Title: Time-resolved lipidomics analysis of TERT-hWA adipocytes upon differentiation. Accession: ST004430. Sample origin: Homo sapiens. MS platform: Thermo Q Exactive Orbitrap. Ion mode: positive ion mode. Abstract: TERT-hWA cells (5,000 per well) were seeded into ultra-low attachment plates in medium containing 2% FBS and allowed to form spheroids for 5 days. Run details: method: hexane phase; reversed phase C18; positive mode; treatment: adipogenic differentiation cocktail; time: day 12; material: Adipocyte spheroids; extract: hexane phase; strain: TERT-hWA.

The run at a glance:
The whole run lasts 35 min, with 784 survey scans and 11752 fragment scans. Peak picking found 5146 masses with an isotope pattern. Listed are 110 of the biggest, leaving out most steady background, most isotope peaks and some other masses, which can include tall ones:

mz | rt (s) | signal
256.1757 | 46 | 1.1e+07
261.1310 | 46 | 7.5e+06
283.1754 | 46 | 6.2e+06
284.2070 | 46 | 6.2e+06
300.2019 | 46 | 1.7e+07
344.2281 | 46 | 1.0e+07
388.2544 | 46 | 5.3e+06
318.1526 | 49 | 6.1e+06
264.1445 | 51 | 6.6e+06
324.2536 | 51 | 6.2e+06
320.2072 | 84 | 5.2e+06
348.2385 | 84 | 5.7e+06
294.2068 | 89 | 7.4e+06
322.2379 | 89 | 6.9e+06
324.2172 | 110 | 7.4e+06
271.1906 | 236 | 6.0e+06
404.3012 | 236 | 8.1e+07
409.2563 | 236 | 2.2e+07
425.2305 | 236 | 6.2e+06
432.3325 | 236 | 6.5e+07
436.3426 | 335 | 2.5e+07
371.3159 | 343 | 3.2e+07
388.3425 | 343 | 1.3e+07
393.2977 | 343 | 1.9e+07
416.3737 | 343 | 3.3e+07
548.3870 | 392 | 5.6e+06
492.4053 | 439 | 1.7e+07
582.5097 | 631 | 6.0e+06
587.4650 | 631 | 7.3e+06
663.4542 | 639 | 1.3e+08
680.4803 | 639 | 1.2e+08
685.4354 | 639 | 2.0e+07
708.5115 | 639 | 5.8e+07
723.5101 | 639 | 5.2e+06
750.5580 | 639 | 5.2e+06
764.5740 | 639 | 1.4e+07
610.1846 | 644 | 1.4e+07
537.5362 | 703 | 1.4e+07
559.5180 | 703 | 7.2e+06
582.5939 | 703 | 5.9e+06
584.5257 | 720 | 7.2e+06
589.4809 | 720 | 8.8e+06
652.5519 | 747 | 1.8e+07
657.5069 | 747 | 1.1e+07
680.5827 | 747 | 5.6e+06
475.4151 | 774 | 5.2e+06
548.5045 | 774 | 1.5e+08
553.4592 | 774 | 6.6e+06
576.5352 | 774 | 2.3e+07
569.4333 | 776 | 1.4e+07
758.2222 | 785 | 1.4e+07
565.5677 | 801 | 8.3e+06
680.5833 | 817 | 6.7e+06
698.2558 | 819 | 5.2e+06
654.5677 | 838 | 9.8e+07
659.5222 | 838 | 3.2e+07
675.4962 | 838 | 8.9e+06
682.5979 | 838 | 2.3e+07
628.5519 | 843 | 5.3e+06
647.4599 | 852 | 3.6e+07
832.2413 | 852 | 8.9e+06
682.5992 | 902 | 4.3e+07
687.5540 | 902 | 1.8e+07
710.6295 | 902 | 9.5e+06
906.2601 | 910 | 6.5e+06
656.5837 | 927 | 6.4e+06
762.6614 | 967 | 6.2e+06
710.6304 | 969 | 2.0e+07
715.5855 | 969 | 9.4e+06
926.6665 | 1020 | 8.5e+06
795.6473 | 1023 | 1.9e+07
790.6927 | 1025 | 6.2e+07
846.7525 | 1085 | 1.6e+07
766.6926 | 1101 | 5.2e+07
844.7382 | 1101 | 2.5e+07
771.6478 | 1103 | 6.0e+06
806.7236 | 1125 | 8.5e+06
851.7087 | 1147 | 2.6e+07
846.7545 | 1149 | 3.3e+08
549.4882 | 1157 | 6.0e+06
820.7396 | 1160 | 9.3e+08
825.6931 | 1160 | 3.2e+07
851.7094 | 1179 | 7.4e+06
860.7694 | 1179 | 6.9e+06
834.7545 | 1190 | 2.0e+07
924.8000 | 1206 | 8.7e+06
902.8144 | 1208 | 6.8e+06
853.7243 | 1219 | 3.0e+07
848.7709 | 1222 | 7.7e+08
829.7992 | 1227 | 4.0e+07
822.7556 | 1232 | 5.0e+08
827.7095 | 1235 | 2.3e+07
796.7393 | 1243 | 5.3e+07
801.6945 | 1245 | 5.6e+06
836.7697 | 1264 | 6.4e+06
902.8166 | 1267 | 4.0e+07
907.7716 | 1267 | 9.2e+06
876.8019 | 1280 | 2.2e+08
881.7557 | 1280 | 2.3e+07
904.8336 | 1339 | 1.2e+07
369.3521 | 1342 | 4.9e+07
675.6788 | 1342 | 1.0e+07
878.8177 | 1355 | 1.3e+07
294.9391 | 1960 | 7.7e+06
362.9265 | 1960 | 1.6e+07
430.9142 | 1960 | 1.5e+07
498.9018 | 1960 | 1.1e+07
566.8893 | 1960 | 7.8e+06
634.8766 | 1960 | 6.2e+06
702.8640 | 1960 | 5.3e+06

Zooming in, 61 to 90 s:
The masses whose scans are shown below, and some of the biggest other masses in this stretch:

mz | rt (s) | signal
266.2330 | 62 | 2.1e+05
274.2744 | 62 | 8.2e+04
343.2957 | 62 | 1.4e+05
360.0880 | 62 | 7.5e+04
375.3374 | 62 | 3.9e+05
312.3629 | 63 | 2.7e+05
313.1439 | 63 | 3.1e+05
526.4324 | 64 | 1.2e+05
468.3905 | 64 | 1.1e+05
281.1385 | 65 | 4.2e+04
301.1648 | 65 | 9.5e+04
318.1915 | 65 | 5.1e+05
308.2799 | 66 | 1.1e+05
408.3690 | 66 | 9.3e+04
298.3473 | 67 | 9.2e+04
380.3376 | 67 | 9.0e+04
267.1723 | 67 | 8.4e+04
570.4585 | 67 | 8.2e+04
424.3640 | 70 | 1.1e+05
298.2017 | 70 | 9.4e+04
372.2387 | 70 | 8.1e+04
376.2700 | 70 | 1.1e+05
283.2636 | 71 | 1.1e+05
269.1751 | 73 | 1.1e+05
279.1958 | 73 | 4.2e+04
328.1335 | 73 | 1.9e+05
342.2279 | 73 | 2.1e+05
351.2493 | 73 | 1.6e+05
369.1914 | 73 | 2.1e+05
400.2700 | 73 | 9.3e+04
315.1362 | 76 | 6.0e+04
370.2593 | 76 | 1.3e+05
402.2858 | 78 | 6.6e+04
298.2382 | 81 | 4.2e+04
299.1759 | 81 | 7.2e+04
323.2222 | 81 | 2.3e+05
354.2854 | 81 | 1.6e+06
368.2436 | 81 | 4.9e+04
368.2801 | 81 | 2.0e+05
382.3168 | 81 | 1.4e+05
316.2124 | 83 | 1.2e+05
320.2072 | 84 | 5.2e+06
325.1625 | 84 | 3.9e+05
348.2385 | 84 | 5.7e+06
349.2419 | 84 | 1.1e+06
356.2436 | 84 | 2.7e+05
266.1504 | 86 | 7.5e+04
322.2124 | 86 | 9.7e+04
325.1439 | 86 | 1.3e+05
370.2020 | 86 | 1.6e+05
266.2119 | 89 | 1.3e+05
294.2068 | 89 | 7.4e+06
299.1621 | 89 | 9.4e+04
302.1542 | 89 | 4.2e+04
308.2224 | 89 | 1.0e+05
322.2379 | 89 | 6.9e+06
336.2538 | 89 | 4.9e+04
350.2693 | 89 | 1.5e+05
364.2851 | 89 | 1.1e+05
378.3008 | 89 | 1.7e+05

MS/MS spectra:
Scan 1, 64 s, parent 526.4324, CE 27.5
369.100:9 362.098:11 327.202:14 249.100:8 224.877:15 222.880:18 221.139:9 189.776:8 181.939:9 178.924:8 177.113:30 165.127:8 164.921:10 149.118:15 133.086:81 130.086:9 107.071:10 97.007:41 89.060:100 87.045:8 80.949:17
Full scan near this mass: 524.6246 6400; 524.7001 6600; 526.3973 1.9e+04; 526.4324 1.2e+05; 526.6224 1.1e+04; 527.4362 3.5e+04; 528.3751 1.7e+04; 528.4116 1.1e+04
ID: Ion C27H60NO8+, likely [M+NH4]+ of C27H56O8; structure open. Estimated probability 0.83.
Structure candidates for C27H56O8 [M+NH4]+, most likely first: CCCCCCCCCCCCCOCCOCCOCCOCCOCCOCCOCCO 0.44; CC(C)CCCCCCCCCCOCCOCCOCCOCCOCCOCCOCCO 0.08; other 0.48
Peak formulas, by exact mass: 87.045 C4H7O2+; 107.071 C4H11O3+; 149.118 C7H17O3+; 165.127 C11H17O+; 327.202 C14H31O8+

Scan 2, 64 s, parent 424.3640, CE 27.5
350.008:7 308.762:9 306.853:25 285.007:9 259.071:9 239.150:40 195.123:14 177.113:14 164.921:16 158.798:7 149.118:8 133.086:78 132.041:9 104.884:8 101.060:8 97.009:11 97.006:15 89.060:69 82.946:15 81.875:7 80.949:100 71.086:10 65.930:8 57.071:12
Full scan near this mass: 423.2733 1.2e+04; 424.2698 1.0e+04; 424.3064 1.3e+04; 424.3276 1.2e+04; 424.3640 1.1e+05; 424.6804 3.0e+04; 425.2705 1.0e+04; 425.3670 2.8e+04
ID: Ion formula C22H50NO6+; adduct and structure open. Estimated probability 0.98.
Peak formulas, by exact mass: 57.071 C4H9+; 71.086 C5H11+; 101.060 C5H9O2+; 149.118 C7H17O3+; 195.123 C8H19O5+; 239.150 C10H23O6+

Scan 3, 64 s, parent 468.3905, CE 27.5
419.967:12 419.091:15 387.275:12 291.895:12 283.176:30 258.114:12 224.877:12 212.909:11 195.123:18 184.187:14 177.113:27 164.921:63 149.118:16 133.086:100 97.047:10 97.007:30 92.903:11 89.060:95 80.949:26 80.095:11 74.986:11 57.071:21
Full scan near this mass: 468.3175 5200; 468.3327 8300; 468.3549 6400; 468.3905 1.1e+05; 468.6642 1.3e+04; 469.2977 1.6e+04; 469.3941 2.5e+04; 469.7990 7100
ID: [M+NH4]+ of C24H50O7; a weak lead is Hexaethylene glycol monododecyl ether, CCCCCCCCCCCCOCCOCCOCCOCCOCCOCCO or something close to it. Estimated probability 0.63.
Peak formulas, by exact mass: 57.071 C4H9+; 149.118 C7H17O3+; 195.123 C8H19O5+; 283.176 C12H27O7+

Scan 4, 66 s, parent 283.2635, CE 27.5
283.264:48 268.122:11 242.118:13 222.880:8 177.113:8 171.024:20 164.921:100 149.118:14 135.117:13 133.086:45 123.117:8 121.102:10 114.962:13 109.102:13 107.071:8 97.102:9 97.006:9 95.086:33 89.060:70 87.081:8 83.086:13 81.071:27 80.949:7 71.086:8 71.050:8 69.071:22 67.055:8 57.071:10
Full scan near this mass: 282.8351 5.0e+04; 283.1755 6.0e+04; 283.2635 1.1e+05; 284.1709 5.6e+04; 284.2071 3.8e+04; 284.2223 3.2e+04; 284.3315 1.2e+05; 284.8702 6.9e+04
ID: Ion formula probably C18H35O2+. The spectrum may be mixed.

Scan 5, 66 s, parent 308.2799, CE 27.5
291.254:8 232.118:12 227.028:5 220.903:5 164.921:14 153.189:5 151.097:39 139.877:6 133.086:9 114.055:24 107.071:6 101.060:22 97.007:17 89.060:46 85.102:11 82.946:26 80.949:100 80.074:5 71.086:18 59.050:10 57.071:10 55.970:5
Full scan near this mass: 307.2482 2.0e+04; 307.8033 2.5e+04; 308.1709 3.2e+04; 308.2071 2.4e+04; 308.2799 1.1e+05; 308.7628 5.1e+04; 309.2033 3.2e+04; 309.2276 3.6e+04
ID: Ion C16H38NO4+, likely [M+NH4]+ of C16H34O4; structure open. The spectrum may be mixed.

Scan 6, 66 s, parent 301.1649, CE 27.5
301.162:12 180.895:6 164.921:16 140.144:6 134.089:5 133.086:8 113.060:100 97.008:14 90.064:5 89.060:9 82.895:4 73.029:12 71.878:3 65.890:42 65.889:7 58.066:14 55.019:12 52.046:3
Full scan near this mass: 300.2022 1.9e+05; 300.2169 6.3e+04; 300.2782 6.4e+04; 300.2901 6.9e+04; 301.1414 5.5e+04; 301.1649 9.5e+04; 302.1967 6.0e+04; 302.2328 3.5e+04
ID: Ion C15H25O6+, likely [M+H]+ of C15H24O6; structure open. A better scan would help confirm this. Estimated probability 0.78. The spectrum may be mixed.
Structure candidates for C15H24O6 [M+H]+, most likely first: 2-[2-(2-prop-2-enoyloxypropoxy)propoxy]propyl prop-2-enoate, C=CC(=O)OCC(C)OCC(C)OCC(C)OC(=O)C=C 0.27; C=CC(=O)OCC(C)OCC(C)OC(C)COC(=O)C=C 0.09; C=CC(=O)OC(C)COCC(C)OCC(C)OC(=O)C=C 0.08; 3-[3-(3-prop-2-enoyloxypropoxy)propoxy]propyl prop-2-enoate, C=CC(=O)OCCCOCCCOCCCOC(=O)C=C 0.03; other 0.53
Peak formulas, by exact mass: 55.019 C3H3O+; 73.029 C3H5O2+; 89.060 C4H9O2+; 113.060 C6H9O2+; 133.086 C6H13O3+

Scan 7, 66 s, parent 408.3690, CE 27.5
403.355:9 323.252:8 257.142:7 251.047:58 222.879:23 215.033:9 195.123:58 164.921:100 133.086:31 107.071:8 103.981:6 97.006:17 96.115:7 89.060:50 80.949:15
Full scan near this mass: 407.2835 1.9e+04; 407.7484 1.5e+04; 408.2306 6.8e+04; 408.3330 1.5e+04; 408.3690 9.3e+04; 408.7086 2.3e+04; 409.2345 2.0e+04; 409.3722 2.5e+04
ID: Ion formula probably C22H50NO5+. This spectrum alone may not be enough to confirm it. Much of the strong signal is not assigned to this ion. The spectrum may be mixed.

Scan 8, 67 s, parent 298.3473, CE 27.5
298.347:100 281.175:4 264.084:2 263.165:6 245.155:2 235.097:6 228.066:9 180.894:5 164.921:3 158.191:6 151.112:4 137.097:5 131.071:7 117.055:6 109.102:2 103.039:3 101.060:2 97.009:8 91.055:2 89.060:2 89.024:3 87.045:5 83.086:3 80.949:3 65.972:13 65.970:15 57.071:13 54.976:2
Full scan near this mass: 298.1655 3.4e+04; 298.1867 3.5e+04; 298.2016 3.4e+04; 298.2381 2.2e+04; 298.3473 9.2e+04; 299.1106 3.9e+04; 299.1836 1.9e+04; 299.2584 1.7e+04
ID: Ion formula probably C20H44N+. The spectrum may be mixed.

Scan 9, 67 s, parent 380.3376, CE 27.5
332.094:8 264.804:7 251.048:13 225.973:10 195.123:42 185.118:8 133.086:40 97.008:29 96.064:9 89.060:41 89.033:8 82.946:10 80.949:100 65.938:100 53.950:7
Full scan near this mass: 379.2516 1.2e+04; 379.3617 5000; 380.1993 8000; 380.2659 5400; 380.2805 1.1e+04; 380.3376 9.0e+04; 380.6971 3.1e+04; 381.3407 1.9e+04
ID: Ion formula C20H46NO5+; adduct and structure open. Much of the strong signal is not assigned to this ion.

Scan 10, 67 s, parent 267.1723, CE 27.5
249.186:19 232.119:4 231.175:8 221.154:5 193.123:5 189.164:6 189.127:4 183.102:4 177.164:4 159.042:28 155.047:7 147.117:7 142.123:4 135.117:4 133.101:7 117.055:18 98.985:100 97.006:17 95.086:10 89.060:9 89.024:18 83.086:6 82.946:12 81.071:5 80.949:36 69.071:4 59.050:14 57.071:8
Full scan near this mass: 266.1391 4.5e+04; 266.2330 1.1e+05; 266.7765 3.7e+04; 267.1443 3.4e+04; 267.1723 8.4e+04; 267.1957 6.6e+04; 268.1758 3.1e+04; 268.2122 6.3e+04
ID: By mass alone: 147.117 C11H15+, 133.101 C10H13+, 117.055 C5H9O3+, 95.086 C7H11+, 89.060 C4H9O2+, 89.024 C3H5O3+, 83.086 C6H11+, 59.050 C3H7O+. Formula: undetermined. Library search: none. The spectrum may be mixed.

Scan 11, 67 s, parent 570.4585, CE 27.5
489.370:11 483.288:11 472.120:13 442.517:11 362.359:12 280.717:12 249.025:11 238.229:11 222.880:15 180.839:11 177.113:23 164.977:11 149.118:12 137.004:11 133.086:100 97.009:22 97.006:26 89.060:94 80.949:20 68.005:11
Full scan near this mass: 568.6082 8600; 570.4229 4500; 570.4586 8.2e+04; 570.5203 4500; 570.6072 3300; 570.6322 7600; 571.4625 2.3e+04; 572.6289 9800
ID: Ion C29H64NO9+, likely [M+NH4]+ of C29H60O9; structure open. A better scan would help confirm this. Estimated probability 0.77.
Structure candidates for C29H60O9 [M+NH4]+, most likely first: CCCCCCCCCCCCCOCCOCCOCCOCCOCCOCCOCCOCCO 0.25; other 0.75
Peak formulas, by exact mass: 89.060 C4H9O2+; 133.086 C6H13O3+; 149.118 C7H17O3+; 177.113 C8H17O4+

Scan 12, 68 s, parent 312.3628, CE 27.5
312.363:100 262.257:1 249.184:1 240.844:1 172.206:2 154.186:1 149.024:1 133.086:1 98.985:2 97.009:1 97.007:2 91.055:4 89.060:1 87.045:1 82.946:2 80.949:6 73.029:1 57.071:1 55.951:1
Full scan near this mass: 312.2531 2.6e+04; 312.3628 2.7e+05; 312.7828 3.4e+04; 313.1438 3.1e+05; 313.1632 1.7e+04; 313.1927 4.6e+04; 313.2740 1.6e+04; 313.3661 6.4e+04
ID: By mass alone: 172.206 C11H26N+, 91.055 C7H7+, 89.060 C4H9O2+, 87.045 C4H7O2+, 73.029 C3H5O2+, 57.071 C4H9+. Formula: undetermined. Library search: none.

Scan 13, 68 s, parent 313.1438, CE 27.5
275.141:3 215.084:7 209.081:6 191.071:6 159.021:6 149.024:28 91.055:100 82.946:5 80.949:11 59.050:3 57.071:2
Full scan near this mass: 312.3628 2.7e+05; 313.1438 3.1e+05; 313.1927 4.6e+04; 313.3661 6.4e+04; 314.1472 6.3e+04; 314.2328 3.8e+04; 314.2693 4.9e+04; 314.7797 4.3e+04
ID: Likely Benzyl butyl phthalate, CCCCOC(=O)c1ccccc1C(=O)OCc1ccccc1 or a close isomer (C19H20O4, [M+H]+). Estimated probability 0.82. Class: Benzene and substituted derivatives.
Peak formulas, by exact mass: 91.055 C7H7+; 149.024 C8H5O3+; 191.071 C11H11O3+; 209.081 C11H13O4+

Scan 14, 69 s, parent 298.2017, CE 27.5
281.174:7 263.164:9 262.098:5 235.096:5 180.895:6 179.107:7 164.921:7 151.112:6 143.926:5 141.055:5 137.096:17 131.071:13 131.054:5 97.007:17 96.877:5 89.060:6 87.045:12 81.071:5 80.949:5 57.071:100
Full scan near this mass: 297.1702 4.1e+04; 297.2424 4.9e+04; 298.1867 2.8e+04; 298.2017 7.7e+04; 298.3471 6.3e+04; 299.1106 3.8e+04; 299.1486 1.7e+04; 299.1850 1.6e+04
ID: Ion C16H28NO4+, likely [M+NH4]+ of C16H24O4; structure open. Estimated probability 0.84. The spectrum may be mixed.
Peak formulas, by exact mass: 57.071 C4H9+; 81.071 C6H9+; 87.045 C4H7O2+; 131.071 C6H11O3+; 137.096 C9H13O+; 141.055 C7H9O3+; 151.112 C10H15O+; 179.107 C11H15O2+

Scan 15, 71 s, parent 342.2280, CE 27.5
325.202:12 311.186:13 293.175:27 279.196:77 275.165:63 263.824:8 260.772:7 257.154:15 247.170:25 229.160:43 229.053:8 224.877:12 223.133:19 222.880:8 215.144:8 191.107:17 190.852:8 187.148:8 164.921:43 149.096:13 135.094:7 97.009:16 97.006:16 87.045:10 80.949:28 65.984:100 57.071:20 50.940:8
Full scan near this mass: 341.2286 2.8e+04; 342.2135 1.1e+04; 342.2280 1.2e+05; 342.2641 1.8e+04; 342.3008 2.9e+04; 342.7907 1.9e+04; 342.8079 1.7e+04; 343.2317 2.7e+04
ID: Ion C18H32NO5+, likely [M+NH4]+ of C18H28O5; structure open. Estimated probability 0.94.
Peak formulas, by exact mass: 57.071 C4H9+; 87.045 C4H7O2+; 149.096 C10H13O+; 187.148 C14H19+; 215.144 C15H19O+; 223.133 C13H19O3+; 229.160 C16H21O+; 247.170 C16H23O2+; 257.154 C17H21O2+; 275.165 C17H23O3+; 279.196 C17H27O3+ (loss of CH5NO2); 311.186 C17H27O5+ (loss of CH5N); 325.202 C18H29O5+ (loss of NH3)

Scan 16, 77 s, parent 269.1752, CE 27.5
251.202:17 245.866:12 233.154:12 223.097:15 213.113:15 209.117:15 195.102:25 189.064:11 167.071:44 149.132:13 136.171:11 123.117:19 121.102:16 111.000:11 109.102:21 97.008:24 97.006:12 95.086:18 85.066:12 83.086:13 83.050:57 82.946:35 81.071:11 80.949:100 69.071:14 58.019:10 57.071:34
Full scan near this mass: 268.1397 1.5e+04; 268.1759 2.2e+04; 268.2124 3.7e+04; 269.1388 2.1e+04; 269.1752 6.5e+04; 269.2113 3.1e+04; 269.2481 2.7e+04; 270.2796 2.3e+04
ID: Ion formula C15H25O4+; adduct and structure open. Estimated probability 0.90. The spectrum may be mixed.
Peak formulas, by exact mass: 57.071 C4H9+; 69.071 C5H9+; 81.071 C6H9+; 83.050 C5H7O+; 83.086 C6H11+; 85.066 C5H9O+; 95.086 C7H11+; 109.102 C8H13+; 121.102 C9H13+; 123.117 C9H15+; 149.132 C11H17+; 167.071 C9H11O3+; 195.102 C11H15O3+ (loss of C4H10O); 213.113 C11H17O4+ (loss of C4H8); 233.154 C15H21O2+ (loss of 2 H2O)

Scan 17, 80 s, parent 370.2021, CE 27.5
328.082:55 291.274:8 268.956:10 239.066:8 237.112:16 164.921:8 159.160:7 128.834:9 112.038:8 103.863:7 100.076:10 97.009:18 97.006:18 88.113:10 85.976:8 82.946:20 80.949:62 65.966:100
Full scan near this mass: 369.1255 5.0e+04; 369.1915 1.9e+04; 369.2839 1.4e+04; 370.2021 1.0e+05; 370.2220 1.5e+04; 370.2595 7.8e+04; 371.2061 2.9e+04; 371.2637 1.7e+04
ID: By mass alone: 100.076 C5H10NO+, 88.113 C5H14N+. Formula: undetermined. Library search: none. The spectrum may be mixed.

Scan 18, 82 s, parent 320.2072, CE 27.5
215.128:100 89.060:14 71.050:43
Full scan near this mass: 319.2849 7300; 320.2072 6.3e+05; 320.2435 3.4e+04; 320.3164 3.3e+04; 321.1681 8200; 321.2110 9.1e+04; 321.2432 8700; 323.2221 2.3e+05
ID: Ion formula C15H30NO6+; adduct and structure open. Estimated probability 1.00.
Peak formulas, by exact mass: 71.050 C4H7O+; 89.060 C4H9O2+; 215.128 C11H19O4+

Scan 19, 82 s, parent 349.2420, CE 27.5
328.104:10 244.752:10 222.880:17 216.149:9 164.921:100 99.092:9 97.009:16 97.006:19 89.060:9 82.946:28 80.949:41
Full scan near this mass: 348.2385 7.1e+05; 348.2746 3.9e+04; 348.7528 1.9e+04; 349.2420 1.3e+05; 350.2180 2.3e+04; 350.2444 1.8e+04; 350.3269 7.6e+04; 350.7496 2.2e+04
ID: By mass alone: 99.092 C5H11N2+, 89.060 C4H9O2+. Formula: undetermined. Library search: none.

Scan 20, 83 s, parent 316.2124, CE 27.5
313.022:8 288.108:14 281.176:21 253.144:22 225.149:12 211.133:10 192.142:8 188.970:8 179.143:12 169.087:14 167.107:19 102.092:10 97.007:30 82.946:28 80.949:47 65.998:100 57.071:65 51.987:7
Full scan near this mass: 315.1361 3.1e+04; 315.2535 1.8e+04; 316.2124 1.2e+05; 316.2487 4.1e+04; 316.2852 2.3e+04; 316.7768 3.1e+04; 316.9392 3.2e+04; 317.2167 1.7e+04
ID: Ion formula C16H30NO5+; adduct and structure open. Estimated probability 0.95.
Peak formulas, by exact mass: 57.071 C4H9+; 167.107 C10H15O2+; 169.087 C9H13O3+; 179.143 C12H19O+; 225.149 C13H21O3+ (loss of C3H9NO2); 253.144 C14H21O4+; 281.176 C16H25O4+ (loss of H2O + NH3)

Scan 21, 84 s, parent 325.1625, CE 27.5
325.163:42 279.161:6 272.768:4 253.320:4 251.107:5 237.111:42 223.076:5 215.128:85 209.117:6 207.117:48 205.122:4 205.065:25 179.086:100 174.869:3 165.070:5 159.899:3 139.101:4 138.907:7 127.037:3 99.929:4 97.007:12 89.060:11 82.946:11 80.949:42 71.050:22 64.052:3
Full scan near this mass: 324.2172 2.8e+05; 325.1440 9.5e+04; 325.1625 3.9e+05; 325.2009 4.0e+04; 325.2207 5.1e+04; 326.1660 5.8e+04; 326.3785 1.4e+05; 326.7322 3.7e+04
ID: Likely Tributyrin (C4:0), CCCC(=O)OCC(COC(=O)CCC)OC(=O)CCC (C15H26O6, [M+Na]+). Much of the strong signal is not assigned to this ion.

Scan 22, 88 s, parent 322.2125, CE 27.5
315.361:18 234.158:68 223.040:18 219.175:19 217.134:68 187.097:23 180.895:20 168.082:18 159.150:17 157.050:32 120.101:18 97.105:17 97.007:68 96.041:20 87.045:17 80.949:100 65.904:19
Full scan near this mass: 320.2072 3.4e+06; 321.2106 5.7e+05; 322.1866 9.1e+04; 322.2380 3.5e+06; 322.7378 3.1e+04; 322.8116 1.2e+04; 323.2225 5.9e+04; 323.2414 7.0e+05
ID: By mass alone: 159.150 C8H19N2O+, 87.045 C4H7O2+. Formula: undetermined. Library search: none. The spectrum may be mixed.

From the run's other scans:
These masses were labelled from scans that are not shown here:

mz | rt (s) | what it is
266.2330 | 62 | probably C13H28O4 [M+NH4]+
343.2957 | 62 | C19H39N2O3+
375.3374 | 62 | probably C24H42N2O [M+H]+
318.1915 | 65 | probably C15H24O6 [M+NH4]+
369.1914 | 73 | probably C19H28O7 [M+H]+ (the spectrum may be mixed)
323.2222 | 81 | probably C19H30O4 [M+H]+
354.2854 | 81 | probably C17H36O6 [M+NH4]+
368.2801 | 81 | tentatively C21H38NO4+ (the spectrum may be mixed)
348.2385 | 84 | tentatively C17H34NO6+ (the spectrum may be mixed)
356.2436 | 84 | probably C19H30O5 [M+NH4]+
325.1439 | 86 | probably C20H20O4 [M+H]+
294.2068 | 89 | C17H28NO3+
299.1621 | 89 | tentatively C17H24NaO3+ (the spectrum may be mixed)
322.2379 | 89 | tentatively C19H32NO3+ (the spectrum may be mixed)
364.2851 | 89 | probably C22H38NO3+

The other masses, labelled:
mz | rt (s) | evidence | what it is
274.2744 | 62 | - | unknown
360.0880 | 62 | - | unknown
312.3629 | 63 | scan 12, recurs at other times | unknown (perhaps background, or a peak's tail)
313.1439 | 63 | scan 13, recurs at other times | likely Benzyl butyl phthalate or an isomer, C19H20O4 [M+H]+, usually a lab contaminant (perhaps background, or a peak's tail)
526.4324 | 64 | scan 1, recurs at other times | probably C27H56O8 [M+NH4]+ (perhaps background, or a peak's tail)
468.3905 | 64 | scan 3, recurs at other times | tentatively Hexaethylene glycol monododecyl ether or an isomer, C24H50O7 [M+NH4]+, usually a lab contaminant (perhaps background, or a peak's tail)
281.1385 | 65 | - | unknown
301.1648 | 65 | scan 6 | probably C15H24O6 [M+H]+ (the spectrum may be mixed)
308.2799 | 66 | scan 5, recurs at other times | probably C16H34O4 [M+NH4]+ (the spectrum may be mixed) (perhaps background, or a peak's tail)
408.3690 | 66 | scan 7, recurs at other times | tentatively C22H50NO5+ (the spectrum may be mixed) (perhaps background, or a peak's tail)
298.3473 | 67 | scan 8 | tentatively C20H44N+ (the spectrum may be mixed)
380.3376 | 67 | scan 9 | probably C20H46NO5+ (the spectrum may be mixed)
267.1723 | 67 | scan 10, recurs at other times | unknown (perhaps background, or a peak's tail)
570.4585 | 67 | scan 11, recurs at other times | probably C29H60O9 [M+NH4]+ (perhaps background, or a peak's tail)
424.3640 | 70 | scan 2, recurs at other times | C22H50NO6+ (perhaps background, or a peak's tail)
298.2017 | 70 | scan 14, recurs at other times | probably C16H24O4 [M+NH4]+ (the spectrum may be mixed) (perhaps background, or a peak's tail)
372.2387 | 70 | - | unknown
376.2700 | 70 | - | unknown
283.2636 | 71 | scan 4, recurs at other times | tentatively C18H35O2+ (the spectrum may be mixed) (perhaps background, or a peak's tail)
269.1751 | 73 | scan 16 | C15H25O4+ (the spectrum may be mixed)
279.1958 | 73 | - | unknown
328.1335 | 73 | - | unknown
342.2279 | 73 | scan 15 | probably C18H28O5 [M+NH4]+
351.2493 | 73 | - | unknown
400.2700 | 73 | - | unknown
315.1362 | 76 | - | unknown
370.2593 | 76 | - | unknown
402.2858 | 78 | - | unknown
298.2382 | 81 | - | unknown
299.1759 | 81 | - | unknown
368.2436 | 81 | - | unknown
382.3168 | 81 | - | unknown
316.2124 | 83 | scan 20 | C16H30NO5+
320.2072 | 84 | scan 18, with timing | probably [M+NH4]+ of the molecule that gives 325.1625 (likely Tributyrin (C4:0))
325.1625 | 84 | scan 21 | likely Tributyrin (C4:0), C15H26O6 [M+Na]+ (the spectrum may be mixed)
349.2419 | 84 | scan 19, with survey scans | probably an isotope peak of 348.2385
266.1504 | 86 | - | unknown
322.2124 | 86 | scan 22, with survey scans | probably an isotope peak of 320.2072
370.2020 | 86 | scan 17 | unknown
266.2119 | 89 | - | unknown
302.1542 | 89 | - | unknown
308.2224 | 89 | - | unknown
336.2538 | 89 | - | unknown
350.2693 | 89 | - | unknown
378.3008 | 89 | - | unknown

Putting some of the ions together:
- At 84 s, 2 masses probably come from one molecule, likely Tributyrin (C4:0) (C15H26O6): 325.1625 [M+Na]+ and 320.2072 [M+NH4]+.